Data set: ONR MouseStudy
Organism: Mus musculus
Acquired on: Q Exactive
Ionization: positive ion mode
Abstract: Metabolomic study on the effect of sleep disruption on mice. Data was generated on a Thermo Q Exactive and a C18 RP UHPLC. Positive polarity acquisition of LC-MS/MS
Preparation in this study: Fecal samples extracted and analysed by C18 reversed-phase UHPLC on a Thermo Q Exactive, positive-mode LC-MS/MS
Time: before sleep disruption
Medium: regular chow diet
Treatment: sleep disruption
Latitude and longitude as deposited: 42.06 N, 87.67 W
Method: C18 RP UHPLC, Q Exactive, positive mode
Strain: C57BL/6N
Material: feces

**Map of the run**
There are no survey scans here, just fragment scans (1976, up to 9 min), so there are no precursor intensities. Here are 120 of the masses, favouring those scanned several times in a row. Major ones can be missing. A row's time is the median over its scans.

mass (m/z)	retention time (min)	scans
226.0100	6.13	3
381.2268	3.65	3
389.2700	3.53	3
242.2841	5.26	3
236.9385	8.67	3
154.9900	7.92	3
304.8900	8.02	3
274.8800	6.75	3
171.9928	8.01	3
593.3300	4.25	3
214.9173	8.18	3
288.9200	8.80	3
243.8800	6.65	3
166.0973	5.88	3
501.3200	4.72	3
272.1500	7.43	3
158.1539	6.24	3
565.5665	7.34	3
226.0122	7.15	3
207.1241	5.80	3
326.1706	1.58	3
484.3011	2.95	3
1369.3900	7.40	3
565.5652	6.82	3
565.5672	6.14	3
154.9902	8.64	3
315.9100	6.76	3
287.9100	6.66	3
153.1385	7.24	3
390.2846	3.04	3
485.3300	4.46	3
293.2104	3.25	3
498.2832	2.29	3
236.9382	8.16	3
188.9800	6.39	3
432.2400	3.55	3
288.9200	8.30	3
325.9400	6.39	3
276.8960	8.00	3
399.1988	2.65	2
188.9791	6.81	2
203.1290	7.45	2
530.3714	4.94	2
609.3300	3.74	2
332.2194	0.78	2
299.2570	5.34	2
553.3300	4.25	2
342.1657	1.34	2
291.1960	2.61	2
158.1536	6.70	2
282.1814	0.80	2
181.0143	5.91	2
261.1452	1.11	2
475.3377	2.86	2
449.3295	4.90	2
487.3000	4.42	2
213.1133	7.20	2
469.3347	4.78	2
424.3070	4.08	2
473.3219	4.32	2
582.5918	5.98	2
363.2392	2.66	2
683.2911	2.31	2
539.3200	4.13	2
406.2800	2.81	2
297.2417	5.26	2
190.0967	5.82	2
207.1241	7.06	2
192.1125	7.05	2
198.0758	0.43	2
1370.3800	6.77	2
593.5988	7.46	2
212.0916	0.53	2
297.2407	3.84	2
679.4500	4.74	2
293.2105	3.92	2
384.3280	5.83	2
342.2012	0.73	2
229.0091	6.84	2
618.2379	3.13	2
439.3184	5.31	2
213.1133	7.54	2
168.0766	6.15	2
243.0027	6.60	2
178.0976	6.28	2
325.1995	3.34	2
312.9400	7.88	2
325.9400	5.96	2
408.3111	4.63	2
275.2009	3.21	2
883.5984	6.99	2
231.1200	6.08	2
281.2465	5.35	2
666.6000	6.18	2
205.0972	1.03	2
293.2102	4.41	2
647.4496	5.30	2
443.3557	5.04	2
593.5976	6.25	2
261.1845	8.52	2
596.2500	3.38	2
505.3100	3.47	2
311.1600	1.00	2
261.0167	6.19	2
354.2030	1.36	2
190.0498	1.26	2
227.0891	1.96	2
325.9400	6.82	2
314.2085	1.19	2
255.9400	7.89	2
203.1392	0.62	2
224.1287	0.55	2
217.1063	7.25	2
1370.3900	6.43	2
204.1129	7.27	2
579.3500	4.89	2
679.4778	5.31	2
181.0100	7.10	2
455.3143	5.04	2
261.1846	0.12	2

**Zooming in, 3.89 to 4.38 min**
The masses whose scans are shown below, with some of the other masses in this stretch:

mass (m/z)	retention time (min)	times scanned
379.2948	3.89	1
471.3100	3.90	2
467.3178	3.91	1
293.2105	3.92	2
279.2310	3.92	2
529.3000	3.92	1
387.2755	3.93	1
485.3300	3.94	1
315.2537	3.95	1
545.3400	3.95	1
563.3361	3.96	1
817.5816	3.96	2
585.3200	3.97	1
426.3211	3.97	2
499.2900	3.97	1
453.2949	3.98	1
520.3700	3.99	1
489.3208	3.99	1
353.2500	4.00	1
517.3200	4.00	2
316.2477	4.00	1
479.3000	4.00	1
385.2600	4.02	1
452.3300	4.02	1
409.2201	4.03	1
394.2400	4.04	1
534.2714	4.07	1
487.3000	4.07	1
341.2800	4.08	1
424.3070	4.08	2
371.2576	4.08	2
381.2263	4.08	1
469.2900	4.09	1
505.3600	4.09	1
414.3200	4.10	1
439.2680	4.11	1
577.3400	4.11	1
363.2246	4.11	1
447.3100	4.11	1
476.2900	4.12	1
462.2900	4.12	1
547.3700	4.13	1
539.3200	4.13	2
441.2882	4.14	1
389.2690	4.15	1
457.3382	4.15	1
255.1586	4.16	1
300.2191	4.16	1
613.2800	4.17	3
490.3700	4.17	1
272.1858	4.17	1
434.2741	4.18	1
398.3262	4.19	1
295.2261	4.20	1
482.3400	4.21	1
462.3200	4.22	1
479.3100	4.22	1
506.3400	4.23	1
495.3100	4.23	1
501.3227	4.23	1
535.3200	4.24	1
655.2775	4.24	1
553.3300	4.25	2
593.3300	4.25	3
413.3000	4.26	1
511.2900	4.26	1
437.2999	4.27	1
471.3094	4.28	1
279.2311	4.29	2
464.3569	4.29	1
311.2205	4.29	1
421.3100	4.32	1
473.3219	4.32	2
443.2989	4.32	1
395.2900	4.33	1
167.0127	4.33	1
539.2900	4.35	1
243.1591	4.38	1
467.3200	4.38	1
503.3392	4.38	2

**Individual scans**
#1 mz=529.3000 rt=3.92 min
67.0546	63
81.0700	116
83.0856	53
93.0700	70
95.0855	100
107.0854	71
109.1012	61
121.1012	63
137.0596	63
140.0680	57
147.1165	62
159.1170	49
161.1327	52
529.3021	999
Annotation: Fragments with one fitting formula: 107.0854 C8H11+, 95.0855 C7H11+, 93.0700 C7H9+, 81.0700 C6H9+, 67.0546 C5H7+. Formula: undetermined. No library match.

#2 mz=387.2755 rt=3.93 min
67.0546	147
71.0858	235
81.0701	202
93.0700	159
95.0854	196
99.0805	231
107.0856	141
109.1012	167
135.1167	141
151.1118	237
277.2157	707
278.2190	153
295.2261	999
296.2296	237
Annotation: Fragment formulas: 295.2261 C18H31O3+, 277.2157 C18H29O2+, 151.1118 C10H15O+, 71.0858 C5H11+. C21H39O6+; most likely C21H38O6 as [M+H]+. No structure assigned.

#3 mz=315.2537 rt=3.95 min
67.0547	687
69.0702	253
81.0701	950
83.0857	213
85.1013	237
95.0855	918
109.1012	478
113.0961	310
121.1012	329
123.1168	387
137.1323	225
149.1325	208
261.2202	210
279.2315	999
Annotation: C18H34O4, seen as [M+H]+: FA 18:1;O2. Belongs to fatty acid.

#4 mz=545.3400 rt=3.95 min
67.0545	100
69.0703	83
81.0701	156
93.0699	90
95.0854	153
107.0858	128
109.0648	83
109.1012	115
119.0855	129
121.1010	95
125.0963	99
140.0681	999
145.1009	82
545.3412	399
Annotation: Fragments with one fitting formula: 119.0855 C9H11+, 109.1012 C8H13+, 107.0858 C8H11+, 95.0854 C7H11+, 81.0701 C6H9+. Formula: undetermined. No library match.

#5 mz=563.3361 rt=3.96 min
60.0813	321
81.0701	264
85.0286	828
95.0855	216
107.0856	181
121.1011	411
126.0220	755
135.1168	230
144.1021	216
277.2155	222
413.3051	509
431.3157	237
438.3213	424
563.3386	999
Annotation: C27H51N2O8S+; most likely C27H50N2O8S as [M+H]+. No structure assigned.
Structure candidates for C27H50N2O8S [M+H]+, most likely first:
- 0.19 C[N+](C)(C)CC(CC(=O)[O-])OC(=O)CCCCCCCC=CCCCCCCCC(=O)NCCS(=O)(=O)O (in silico)
- 0.81 not listed

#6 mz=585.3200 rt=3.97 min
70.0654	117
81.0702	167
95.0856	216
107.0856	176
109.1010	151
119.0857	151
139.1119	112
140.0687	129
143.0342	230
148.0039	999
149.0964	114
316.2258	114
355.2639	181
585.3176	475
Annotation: Comes out with scan 5, and together they fit one molecule, C27H50N2O8S, as [M+H]+ there and [M+Na]+ here. Going by this scan only: Fragments with one fitting formula: 119.0857 C9H11+, 109.1010 C8H13+, 107.0856 C8H11+, 95.0856 C7H11+, 81.0702 C6H9+. Formula: undetermined. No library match.

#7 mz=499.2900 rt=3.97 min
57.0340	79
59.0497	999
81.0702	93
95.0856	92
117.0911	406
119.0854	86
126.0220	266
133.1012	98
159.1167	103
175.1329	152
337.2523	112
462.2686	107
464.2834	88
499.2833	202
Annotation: [M+H-H2O]+ of C26H45NO7S; probably Taurocholic acid, CC(CCC(=O)NCCS(=O)(=O)O)C1CCC2C3C(O)CC4CC(O)CCC4(C)C3CC(O)C12C or a near isomer. Likely class: Steroids and steroid derivatives. The selected precursor is its M+1 isotope peak.

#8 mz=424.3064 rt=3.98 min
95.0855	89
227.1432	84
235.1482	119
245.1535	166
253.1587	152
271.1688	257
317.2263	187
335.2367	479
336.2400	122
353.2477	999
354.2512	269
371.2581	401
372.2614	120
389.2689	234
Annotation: Neutral losses: H2O + NH3 to 389.2689. [M+NH4]+ of C24H38O5; probably 7-Ketodeoxycholic acid, CC(CCC(=O)O)C1CCC2C3C(=O)CC4CC(O)CCC4(C)C3CC(O)C12C or a near isomer. Likely class: Steroids and steroid derivatives.
Structure candidates for C24H38O5 [M+NH4]+, most likely first:
- 0.46 7-Ketodeoxycholic acid, CC(CCC(=O)O)C1CCC2C3C(=O)CC4CC(O)CCC4(C)C3CC(O)C12C
- 0.54 not listed

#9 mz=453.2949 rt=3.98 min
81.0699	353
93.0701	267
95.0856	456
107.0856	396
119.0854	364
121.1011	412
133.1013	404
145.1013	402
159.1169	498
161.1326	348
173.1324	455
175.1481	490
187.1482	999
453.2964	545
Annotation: Fragments with one fitting formula: 173.1324 C13H17+, 159.1169 C12H15+, 145.1013 C11H13+, 107.0856 C8H11+, 95.0856 C7H11+. Ranked ion formulas (unconfirmed): C24H41N2O6+, score 0.21. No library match.

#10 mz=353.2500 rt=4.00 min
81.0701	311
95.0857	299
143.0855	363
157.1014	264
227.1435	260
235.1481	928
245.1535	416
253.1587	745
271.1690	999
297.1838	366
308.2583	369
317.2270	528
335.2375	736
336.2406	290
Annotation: Fragments with one fitting formula: 157.1014 C12H13+, 143.0855 C11H11+, 95.0857 C7H11+, 81.0701 C6H9+. Formula: undetermined. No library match.

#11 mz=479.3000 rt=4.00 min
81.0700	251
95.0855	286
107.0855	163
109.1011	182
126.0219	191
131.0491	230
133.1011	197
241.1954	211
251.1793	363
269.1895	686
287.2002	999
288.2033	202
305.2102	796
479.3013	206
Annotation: Fragments with one fitting formula: 109.1011 C8H13+, 107.0855 C8H11+, 95.0855 C7H11+, 81.0700 C6H9+. Formula: undetermined. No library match.

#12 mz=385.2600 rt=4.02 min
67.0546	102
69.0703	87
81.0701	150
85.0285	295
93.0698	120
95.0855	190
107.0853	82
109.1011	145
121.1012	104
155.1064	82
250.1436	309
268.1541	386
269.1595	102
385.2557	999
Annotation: Ion formula probably C21H37O6+.

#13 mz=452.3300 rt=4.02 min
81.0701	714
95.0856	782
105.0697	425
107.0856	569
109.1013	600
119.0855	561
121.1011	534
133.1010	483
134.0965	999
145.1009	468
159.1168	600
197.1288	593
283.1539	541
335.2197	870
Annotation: Fragments with one fitting formula: 159.1168 C12H15+, 134.0965 C9H12N+, 109.1013 C8H13+, 95.0856 C7H11+, 81.0701 C6H9+. Formula: undetermined. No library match.

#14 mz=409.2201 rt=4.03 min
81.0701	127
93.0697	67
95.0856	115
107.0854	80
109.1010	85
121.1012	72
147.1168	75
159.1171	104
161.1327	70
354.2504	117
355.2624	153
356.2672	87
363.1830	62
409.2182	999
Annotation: Fragments with one fitting formula: 159.1171 C12H15+, 109.1010 C8H13+, 107.0854 C8H11+, 95.0856 C7H11+, 81.0701 C6H9+. Formula: undetermined. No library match.

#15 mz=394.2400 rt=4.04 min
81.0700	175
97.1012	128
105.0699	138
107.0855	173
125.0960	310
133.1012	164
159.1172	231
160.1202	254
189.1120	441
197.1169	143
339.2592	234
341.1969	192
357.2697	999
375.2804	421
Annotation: Fragments with one fitting formula: 159.1172 C12H15+, 107.0855 C8H11+, 105.0699 C8H9+, 97.1012 C7H13+, 81.0700 C6H9+. Formula: undetermined. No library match.

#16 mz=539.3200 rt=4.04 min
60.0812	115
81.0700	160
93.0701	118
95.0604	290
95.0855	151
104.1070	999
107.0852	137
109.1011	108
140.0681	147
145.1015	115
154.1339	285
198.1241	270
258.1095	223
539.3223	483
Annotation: Fragments with one fitting formula: 107.0852 C8H11+, 104.1070 C5H14NO+, 95.0855 C7H11+, 95.0604 C5H7N2+, 81.0700 C6H9+. Often a marker: 104.1070 (choline); isomers are possible. Formula: undetermined. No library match.

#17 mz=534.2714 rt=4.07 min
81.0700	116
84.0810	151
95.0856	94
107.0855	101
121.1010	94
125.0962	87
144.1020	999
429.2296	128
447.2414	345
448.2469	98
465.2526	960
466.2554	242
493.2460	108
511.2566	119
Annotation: Fragments with one fitting formula: 107.0855 C8H11+, 95.0856 C7H11+, 84.0810 C5H10N+, 81.0700 C6H9+. Often a marker: 84.0810 (lysine or pipecolate immonium); isomers are possible. Ranked ion formulas (unconfirmed): C25H44NO9S+, score 0.18; C28H40NO9+, score 0.08. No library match.

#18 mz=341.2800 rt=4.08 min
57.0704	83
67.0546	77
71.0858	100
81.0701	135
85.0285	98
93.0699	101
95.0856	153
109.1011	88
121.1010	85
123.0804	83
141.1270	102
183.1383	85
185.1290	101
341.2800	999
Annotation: Fragments with one fitting formula: 95.0856 C7H11+, 93.0699 C7H9+, 85.0285 C4H5O2+, 81.0701 C6H9+, 71.0858 C5H11+. Ranked ion formulas (unconfirmed): C19H37N2O3+, score 0.63. If right, neutral C19H36N2O3, [M+H]+. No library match.

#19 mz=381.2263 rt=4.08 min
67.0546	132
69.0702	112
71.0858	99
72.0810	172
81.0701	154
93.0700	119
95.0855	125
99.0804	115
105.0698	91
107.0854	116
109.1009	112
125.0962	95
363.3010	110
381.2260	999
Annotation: Fragments with one fitting formula: 95.0855 C7H11+, 93.0700 C7H9+, 81.0701 C6H9+, 72.0810 C4H10N+, 67.0546 C5H7+. Formula: undetermined. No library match.

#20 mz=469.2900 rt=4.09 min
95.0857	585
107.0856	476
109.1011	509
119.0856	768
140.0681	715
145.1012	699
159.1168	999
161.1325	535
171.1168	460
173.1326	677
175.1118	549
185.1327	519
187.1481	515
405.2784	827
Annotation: Ion formula probably C27H42NaO5+. This ion alone may not settle the call.

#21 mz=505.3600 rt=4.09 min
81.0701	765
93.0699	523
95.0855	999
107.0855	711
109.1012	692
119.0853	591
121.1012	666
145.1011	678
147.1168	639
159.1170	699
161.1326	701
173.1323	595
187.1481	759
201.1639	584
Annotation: Fragments with one fitting formula: 161.1326 C12H17+, 159.1170 C12H15+, 107.0855 C8H11+, 95.0855 C7H11+, 81.0701 C6H9+. Formula: undetermined. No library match.

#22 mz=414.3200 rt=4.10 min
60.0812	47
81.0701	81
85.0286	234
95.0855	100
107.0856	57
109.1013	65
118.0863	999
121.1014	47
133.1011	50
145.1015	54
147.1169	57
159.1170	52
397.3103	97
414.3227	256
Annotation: Ion formula probably C23H44NO5+.

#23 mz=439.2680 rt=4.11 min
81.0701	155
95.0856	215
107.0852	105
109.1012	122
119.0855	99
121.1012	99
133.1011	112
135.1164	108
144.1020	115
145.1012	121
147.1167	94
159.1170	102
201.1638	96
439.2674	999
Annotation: Fragments with one fitting formula: 145.1012 C11H13+, 135.1164 C10H15+, 109.1012 C8H13+, 95.0856 C7H11+, 81.0701 C6H9+. Formula: undetermined. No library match.

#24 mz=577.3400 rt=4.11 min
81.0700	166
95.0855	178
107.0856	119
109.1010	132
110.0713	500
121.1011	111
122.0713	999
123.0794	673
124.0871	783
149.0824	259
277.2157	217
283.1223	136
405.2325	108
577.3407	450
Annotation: Fragments with one fitting formula: 109.1010 C8H13+, 107.0856 C8H11+, 95.0855 C7H11+, 81.0700 C6H9+. Formula: undetermined. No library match.

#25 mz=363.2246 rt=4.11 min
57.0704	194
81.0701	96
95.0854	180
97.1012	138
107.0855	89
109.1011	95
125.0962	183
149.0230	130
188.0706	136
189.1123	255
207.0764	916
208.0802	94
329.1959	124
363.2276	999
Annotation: Fragments with one fitting formula: 109.1011 C8H13+, 97.1012 C7H13+, 95.0854 C7H11+, 81.0701 C6H9+, 57.0704 C4H9+. Formula: undetermined. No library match.

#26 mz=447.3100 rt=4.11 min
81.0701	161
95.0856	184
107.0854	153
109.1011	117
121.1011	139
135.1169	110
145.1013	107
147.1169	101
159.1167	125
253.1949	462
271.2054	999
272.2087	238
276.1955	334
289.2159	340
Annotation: Peaks explained: 289.2159 C19H29O2+, 271.2054 C19H27O+, 253.1949 C19H25+, 95.0856 C7H11+. C27H43O5+; most likely C27H42O5 as [M+H]+. No structure assigned. Likely class: Steroids and steroid derivatives.

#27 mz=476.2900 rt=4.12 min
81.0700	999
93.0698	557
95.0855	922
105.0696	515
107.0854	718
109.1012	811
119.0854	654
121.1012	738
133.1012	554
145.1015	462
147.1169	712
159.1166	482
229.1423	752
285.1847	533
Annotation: Fragments with one fitting formula: 147.1169 C11H15+, 109.1012 C8H13+, 107.0854 C8H11+, 95.0855 C7H11+, 81.0700 C6H9+. Ranked ion formulas (unconfirmed): C29H38N3O3+, score 0.09. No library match.

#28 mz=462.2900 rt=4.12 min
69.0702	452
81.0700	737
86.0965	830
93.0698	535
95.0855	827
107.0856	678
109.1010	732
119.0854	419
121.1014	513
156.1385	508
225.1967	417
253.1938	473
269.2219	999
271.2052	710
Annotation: Fragments with one fitting formula: 109.1010 C8H13+, 107.0856 C8H11+, 95.0855 C7H11+, 86.0965 C5H12N+, 81.0700 C6H9+. Often a marker: 86.0965 (leucine or isoleucine immonium); isomers are possible. Formula: undetermined. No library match.

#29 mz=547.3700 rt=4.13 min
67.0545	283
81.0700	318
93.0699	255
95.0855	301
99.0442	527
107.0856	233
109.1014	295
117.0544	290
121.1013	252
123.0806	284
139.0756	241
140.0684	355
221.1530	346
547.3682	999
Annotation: Fragments with one fitting formula: 117.0544 C5H9O3+, 109.1014 C8H13+, 95.0855 C7H11+, 81.0700 C6H9+, 67.0545 C5H7+. Formula: undetermined. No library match.

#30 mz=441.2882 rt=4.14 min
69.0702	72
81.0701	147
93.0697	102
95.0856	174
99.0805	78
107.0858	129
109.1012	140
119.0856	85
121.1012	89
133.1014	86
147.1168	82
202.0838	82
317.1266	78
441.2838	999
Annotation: Fragments with one fitting formula: 109.1012 C8H13+, 107.0858 C8H11+, 95.0856 C7H11+, 93.0697 C7H9+, 81.0701 C6H9+. Formula: undetermined. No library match.

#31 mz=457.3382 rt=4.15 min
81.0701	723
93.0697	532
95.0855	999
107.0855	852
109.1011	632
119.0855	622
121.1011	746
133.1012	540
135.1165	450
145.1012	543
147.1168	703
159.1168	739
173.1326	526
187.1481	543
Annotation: Fragments with one fitting formula: 159.1168 C12H15+, 147.1168 C11H15+, 107.0855 C8H11+, 95.0855 C7H11+, 81.0701 C6H9+. Ranked ion formulas (unconfirmed): C23H45N4O5+, score 0.46. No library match.

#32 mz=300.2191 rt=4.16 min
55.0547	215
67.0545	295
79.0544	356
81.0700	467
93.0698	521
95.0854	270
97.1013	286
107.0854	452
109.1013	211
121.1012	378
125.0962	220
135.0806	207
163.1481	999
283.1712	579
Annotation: Ion formula probably C16H30NO4+. A better scan would help confirm this.

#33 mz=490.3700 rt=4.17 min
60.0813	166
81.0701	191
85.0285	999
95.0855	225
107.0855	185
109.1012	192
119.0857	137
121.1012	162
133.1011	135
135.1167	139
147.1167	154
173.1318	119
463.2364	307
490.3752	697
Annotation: Fragments with one fitting formula: 109.1012 C8H13+, 107.0855 C8H11+, 95.0855 C7H11+, 85.0285 C4H5O2+, 81.0701 C6H9+. Often a marker: 85.0285 (the acylcarnitine marker); isomers are possible. Formula: undetermined. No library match.

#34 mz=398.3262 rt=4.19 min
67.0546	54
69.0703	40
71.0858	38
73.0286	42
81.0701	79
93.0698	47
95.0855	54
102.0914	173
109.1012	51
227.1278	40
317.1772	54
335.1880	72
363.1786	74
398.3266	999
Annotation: Ion formula probably C23H44NO4+. A better scan would help confirm this.

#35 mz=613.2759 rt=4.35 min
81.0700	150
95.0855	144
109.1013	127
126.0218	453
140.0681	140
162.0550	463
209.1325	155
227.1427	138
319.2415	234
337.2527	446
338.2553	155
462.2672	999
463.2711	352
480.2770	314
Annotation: Fragments with one fitting formula: 109.1013 C8H13+, 95.0855 C7H11+, 81.0700 C6H9+. Formula: undetermined. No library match.

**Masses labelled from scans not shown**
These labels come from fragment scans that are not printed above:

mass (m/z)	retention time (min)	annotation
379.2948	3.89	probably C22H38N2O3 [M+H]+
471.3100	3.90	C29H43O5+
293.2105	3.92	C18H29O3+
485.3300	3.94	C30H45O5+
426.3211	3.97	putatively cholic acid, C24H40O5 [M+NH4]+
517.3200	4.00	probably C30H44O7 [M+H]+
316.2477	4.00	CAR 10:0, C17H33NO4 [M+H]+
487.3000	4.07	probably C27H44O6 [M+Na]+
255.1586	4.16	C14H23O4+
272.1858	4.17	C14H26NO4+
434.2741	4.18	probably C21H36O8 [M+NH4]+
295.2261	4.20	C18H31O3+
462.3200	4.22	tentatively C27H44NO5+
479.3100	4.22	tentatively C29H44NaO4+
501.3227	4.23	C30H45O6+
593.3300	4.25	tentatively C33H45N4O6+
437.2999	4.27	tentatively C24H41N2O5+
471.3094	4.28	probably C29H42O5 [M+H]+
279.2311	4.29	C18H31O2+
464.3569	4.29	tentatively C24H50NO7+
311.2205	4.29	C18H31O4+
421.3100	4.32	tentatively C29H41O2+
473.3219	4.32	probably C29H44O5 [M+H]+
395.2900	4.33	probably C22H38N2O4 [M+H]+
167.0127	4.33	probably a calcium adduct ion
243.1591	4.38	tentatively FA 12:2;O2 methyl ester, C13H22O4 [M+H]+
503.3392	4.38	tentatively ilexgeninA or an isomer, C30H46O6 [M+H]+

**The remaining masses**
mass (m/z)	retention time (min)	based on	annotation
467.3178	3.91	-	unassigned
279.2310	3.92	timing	probably [M+H-2H2O]+ of the molecule that gives 315.2537 (putatively FA 18:1;O2)
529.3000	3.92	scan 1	unassigned
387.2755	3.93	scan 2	probably C21H38O6 [M+H]+
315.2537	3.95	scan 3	putatively FA 18:1;O2, C18H34O4 [M+H]+
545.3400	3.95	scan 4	unassigned
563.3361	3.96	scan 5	probably C27H50N2O8S [M+H]+
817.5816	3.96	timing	probably [2M+H]+ of the molecule that gives 426.3211 (putatively cholic acid)
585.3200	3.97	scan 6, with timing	probably [M+Na]+ of the molecule that gives 563.3361 (C27H50N2O8S)
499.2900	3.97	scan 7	perhaps an isotope peak of C26H44NO6S+
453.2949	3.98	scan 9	unassigned
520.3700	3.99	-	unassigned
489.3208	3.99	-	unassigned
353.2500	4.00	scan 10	unassigned
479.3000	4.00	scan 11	unassigned
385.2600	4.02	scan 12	tentatively C21H37O6+
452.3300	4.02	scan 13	unassigned
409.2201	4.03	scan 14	unassigned
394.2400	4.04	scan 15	unassigned
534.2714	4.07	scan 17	unassigned
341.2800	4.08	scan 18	unassigned
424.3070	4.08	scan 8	likely 7-Ketodeoxycholic acid or an isomer, C24H38O5 [M+NH4]+
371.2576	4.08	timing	probably [M+H-2H2O]+ of the molecule that gives 424.3070 (likely 7-Ketodeoxycholic acid or an isomer)
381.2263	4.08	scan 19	unassigned
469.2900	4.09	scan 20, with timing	probably [M+Na]+ of the molecule that gives 447.3100 (C27H42O5)
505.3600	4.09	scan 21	unassigned
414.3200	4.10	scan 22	tentatively C23H44NO5+
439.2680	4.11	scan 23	unassigned
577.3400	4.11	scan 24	unassigned
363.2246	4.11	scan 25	unassigned
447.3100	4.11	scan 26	probably C27H42O5 [M+H]+
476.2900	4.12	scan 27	unassigned
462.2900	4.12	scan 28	unassigned
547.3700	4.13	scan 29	unassigned
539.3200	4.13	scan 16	unassigned
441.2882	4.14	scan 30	unassigned
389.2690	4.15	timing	probably [M+H-H2O]+ of the molecule that gives 424.3070 (likely 7-Ketodeoxycholic acid or an isomer)
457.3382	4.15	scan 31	unassigned
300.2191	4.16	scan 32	tentatively C16H30NO4+
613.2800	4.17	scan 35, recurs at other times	unassigned (perhaps background, or a peak's tail)
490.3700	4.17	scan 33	unassigned
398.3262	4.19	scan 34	tentatively C23H44NO4+
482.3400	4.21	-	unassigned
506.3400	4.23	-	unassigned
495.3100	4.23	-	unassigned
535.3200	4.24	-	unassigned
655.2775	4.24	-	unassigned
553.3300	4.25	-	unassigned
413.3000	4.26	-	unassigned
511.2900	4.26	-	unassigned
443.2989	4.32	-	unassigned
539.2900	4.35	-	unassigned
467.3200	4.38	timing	probably [M+H-2H2O]+ of the molecule that gives 503.3392 (tentatively ilexgeninA or an isomer)

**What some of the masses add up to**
- At 3.95 min, 2 masses probably come from one molecule, putatively FA 18:1;O2 (C18H34O4): 315.2537 [M+H]+ and 279.2310 [M+H-2H2O]+.
- At 3.96 min, 2 masses probably come from one molecule, C27H50N2O8S: 563.3361 [M+H]+ and 585.3200 [M+Na]+.
- At 3.97 min, 2 masses probably come from one molecule, putatively cholic acid (C24H40O5): 426.3211 [M+NH4]+ and 817.5816 [2M+H]+.
- At 4.08 min, 3 masses probably come from one molecule, likely 7-Ketodeoxycholic acid or an isomer (C24H38O5): 424.3070 [M+NH4]+, 389.2690 [M+H-H2O]+ and 371.2576 [M+H-2H2O]+.
- At 4.11 min, 2 masses probably come from one molecule, C27H42O5: 447.3100 [M+H]+ and 469.2900 [M+Na]+.
- At 4.38 min, 2 masses probably come from one molecule, tentatively ilexgeninA or an isomer (C30H46O6): 503.3392 [M+H]+ and 467.3200 [M+H-2H2O]+.